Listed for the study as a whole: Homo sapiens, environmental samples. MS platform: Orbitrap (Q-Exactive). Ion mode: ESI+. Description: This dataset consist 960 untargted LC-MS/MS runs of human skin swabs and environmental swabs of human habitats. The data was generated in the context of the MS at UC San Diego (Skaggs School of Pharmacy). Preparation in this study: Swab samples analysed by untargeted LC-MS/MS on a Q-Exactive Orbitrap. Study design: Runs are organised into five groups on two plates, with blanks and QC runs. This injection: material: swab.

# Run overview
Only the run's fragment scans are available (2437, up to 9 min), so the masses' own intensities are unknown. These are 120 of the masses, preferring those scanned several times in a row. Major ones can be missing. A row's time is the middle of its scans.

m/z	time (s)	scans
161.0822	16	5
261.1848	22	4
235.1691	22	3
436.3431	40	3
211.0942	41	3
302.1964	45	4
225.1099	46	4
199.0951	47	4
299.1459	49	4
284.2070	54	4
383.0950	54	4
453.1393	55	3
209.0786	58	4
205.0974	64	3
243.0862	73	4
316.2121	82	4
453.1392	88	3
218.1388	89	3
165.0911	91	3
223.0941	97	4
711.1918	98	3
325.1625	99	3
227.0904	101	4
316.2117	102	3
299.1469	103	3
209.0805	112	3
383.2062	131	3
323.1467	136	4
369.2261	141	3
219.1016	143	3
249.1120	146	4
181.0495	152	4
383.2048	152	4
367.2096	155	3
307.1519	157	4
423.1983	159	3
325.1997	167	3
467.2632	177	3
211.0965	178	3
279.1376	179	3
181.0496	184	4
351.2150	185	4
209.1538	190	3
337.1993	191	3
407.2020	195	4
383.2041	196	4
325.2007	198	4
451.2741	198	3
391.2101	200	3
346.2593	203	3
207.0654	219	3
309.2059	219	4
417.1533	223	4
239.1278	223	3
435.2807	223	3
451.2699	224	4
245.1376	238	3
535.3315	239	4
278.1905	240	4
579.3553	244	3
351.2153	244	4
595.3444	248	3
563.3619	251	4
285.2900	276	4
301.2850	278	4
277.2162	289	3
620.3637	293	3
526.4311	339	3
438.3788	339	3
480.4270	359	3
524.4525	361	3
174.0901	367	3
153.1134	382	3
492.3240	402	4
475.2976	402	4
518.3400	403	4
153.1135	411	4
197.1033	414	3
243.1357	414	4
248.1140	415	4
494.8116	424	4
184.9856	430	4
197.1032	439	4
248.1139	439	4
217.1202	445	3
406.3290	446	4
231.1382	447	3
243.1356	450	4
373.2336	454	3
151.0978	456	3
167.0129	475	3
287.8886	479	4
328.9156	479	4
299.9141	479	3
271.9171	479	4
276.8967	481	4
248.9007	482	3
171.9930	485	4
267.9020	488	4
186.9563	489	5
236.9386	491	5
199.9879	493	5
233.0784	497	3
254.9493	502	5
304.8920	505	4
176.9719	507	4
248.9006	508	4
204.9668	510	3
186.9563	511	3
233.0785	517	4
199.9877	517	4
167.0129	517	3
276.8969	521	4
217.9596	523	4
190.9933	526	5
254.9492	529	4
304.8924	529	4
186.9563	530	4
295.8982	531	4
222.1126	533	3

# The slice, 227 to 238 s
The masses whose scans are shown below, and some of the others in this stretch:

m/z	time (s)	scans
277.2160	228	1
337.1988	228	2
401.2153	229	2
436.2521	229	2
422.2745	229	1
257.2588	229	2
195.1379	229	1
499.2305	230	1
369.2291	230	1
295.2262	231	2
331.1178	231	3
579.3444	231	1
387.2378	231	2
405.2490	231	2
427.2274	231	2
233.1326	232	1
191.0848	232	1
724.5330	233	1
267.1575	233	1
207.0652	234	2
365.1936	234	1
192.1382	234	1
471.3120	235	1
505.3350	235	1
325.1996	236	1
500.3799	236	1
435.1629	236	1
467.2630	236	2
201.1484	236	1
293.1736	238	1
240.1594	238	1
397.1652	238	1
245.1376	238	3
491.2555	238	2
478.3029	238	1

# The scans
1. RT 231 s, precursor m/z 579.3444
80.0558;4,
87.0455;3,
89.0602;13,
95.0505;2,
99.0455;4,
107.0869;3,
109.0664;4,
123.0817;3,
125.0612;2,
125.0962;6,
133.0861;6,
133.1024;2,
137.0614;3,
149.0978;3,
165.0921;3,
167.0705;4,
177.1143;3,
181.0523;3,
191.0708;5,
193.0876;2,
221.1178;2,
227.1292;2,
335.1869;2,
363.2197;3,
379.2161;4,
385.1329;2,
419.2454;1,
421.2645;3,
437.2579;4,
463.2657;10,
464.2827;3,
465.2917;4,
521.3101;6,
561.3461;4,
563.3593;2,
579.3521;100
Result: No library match. Formula: undetermined. Low-mass fragments fit 133.0861 C6H13O3+, 125.0962 C8H13O+, 89.0602 C4H9O2+. Commonly read as 133.0861 (polyethylene glycol unit), 89.0602 (polyethylene glycol unit), though other structures fit.

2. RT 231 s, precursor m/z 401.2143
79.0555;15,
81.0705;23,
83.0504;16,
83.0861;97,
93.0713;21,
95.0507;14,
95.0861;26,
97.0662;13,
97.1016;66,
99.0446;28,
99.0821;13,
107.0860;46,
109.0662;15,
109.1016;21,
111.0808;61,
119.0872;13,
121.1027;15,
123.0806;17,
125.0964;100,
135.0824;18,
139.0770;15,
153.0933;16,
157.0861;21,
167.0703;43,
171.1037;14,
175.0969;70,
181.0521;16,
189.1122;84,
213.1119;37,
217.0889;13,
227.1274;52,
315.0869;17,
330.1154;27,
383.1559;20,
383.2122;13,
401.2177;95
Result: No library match. Formula candidates: C18H34NaO8+, score 0.29. Low-mass fragments fit 125.0964 C8H13O+, 111.0808 C7H11O+, 107.0860 C8H11+, 97.1016 C7H13+, 83.0861 C6H11+.

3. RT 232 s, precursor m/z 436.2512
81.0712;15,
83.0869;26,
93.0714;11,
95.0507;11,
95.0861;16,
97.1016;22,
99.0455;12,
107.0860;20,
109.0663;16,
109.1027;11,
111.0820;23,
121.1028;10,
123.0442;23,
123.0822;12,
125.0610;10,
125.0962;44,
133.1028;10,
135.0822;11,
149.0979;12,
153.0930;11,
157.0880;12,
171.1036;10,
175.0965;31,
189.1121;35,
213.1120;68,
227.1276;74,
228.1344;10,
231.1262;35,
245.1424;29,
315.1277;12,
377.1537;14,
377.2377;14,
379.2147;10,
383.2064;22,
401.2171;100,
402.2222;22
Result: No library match. Formula: undetermined. Low-mass fragments fit 125.0962 C8H13O+, 123.0442 C7H7O2+, 107.0860 C8H11+, 97.1016 C7H13+, 95.0861 C7H11+.

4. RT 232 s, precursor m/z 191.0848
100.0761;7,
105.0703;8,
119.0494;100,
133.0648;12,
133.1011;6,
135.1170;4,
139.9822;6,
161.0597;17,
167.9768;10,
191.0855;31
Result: Best ion formula, uncertain: C15H11+. May be an in-source fragment. Much of the strong signal is not assigned to this ion.

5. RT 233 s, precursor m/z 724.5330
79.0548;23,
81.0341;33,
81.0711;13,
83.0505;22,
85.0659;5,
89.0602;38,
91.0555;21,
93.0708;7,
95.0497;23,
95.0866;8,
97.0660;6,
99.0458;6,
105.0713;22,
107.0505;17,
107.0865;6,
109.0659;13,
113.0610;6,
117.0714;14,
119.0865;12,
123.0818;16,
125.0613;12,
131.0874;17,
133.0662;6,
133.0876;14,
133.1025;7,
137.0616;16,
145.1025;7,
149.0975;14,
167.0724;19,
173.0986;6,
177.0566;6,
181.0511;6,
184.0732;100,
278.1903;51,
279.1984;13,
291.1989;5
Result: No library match. Formula: undetermined. Low-mass fragments fit 95.0497 C6H7O+, 89.0602 C4H9O2+, 81.0341 C5H5O+, 79.0548 C6H7+. Commonly read as 89.0602 (polyethylene glycol unit), though other structures fit.

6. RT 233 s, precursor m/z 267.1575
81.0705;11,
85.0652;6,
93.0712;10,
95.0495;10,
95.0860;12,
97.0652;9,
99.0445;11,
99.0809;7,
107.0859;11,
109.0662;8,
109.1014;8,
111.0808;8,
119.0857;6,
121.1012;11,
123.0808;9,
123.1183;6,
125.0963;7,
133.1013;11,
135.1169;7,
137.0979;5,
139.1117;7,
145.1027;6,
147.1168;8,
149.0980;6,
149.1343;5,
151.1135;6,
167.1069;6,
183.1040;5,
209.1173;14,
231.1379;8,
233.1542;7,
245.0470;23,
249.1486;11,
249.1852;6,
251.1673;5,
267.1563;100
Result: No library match. Formula: undetermined. Neutral losses: 2 H2O to 231.1379. Low-mass fragments fit 133.1013 C10H13+, 107.0859 C8H11+, 99.0445 C5H7O2+, 95.0860 C7H11+, 81.0705 C6H9+.

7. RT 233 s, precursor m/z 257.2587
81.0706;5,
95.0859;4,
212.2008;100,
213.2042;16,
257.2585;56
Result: Best ion formula, uncertain: C15H33N2O+. This ion alone may not settle the call. (p = 0.55)

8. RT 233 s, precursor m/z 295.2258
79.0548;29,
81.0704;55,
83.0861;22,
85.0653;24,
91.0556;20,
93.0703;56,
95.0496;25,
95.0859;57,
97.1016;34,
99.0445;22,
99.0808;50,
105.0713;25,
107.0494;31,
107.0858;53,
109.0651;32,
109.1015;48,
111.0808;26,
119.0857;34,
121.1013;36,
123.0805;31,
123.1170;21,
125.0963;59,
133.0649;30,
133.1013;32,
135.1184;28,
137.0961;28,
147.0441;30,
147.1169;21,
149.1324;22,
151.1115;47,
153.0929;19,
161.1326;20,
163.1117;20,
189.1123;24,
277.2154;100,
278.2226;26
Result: The ion is C18H31O3+. (p = 1.00)

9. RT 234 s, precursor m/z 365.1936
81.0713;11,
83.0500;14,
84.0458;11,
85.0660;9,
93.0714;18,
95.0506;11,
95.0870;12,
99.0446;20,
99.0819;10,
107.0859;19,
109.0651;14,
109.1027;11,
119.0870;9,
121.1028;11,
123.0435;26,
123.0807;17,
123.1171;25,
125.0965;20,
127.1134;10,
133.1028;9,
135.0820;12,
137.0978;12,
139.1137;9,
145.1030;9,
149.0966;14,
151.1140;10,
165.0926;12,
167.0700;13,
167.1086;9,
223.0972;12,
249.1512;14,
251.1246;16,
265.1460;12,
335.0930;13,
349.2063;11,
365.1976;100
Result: Best ion formula, uncertain: C20H29O6+.

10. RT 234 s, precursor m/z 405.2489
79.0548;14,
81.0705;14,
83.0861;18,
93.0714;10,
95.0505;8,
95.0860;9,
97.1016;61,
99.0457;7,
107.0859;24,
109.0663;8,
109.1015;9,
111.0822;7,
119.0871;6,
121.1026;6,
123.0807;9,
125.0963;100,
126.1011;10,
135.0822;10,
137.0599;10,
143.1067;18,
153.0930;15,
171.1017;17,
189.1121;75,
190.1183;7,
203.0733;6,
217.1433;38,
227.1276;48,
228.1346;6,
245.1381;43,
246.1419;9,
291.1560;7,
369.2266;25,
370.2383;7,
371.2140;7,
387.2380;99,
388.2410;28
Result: Best ion formula, uncertain: C20H37O8+.

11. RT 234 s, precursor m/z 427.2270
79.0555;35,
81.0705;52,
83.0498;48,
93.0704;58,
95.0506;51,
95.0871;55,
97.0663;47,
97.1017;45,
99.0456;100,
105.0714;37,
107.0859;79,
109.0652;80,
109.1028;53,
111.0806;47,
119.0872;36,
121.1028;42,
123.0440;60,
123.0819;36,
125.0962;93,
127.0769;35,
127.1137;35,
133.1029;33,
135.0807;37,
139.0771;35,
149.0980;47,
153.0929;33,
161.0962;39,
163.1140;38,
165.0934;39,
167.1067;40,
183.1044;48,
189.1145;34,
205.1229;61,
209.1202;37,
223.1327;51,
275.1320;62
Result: Best ion formula, uncertain: C16H32N6NaO6+. This ion alone may not settle the call.

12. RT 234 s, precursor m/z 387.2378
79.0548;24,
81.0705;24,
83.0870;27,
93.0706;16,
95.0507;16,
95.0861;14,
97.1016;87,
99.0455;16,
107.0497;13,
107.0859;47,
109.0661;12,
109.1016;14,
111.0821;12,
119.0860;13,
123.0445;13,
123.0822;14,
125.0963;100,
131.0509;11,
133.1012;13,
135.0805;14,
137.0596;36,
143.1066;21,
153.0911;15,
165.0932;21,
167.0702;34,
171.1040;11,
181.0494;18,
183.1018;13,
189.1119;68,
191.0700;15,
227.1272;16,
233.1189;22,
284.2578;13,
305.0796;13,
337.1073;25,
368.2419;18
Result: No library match. Formula candidates: C20H35O7+, score 0.77. The first would be C20H34O7 as [M+H]+. Low-mass fragments fit 125.0963 C8H13O+, 107.0859 C8H11+, 97.1016 C7H13+, 81.0705 C6H9+, 79.0548 C6H7+.

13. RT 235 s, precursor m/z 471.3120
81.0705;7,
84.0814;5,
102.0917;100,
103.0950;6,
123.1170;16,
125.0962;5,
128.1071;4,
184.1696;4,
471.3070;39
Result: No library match. Formula: undetermined. Low-mass fragments fit 123.1170 C9H15+, 102.0917 C5H12NO+, 81.0705 C6H9+.

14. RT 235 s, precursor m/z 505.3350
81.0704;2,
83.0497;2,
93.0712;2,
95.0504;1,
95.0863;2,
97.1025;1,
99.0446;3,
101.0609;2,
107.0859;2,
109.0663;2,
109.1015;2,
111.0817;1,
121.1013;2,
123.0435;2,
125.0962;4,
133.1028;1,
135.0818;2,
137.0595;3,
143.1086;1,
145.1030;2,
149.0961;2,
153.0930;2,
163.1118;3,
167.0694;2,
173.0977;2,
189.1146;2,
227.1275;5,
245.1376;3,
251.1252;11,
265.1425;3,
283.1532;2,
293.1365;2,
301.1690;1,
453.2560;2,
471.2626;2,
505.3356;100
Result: The ion is C24H50NaO9+. This ion alone may not settle the call.

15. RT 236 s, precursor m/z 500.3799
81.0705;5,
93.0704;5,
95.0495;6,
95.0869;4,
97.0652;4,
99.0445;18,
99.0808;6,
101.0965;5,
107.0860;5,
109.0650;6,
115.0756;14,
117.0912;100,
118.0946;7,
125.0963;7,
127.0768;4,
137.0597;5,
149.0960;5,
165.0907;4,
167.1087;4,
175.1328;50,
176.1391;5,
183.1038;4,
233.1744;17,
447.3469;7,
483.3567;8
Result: Likely PPG (8), CC(O)COC(C)COC(C)COC(C)COC(C)COC(C)COC(C)COC(C)CO (C24H50O9, [M+NH4]+). (p = 0.72).
Ranked candidates for C24H50O9 [M+NH4]+: PPG (8), CC(O)COC(C)COC(C)COC(C)COC(C)COC(C)COC(C)COC(C)CO (0.72); OCCCOCCCOCCCOCCCOCCCOCCCOCCCOCCCO (0.05); CC(O)COC(C)COC(C)COC(C)COCC(C)OCC(C)OCC(C)OCC(C)O (0.04); something else (0.19)

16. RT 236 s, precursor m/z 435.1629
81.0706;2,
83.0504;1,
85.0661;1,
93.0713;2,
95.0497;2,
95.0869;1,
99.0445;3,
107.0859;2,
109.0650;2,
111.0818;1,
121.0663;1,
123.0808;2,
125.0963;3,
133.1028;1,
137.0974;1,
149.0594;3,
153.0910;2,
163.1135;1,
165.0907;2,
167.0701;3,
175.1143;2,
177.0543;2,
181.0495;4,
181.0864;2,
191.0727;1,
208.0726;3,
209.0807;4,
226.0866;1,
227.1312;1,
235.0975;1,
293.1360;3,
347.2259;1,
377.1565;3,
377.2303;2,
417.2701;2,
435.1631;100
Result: Best ion formula, uncertain: C20H28NaO9+. This ion alone may not settle the call. (p = 0.69)

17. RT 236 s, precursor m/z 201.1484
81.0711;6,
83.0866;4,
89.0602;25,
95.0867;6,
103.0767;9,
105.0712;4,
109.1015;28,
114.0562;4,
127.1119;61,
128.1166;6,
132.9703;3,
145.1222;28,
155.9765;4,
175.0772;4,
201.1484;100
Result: The ion is C11H21O3+. A better scan would help confirm this. (p = 0.98)

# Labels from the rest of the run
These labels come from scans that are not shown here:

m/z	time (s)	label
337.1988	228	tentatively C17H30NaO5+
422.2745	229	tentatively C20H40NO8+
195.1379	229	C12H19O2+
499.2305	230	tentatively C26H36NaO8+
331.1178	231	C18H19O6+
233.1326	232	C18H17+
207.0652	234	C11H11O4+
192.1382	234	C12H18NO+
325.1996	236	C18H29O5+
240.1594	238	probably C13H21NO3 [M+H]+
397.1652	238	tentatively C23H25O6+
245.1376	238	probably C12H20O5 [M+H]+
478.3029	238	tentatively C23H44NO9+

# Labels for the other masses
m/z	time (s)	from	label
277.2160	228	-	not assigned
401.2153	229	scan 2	not assigned
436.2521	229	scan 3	not assigned
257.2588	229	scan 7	tentatively C15H33N2O+
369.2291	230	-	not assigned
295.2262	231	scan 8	C18H31O3+
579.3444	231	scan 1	not assigned
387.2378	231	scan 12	not assigned
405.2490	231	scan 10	tentatively C20H37O8+
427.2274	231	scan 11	tentatively C16H32N6NaO6+
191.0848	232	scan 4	tentatively C15H11+ (the spectrum may be mixed)
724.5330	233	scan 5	not assigned
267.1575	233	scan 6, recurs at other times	not assigned (perhaps background, or a peak's tail)
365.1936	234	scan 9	tentatively C20H29O6+
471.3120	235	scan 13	not assigned
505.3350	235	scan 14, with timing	probably [M+Na]+ of the molecule that gives 500.3799 (likely PPG (8)), usually a lab contaminant
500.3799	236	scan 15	likely PPG (8), C24H50O9 [M+NH4]+, usually a lab contaminant
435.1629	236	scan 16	tentatively C20H28NaO9+
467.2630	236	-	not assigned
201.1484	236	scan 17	probably C11H21O3+
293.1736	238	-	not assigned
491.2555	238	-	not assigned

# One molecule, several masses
- At 236 s, 2 masses probably come from one molecule, likely PPG (8) (C24H50O9), usually a lab contaminant: 500.3799 [M+NH4]+ and 505.3350 [M+Na]+.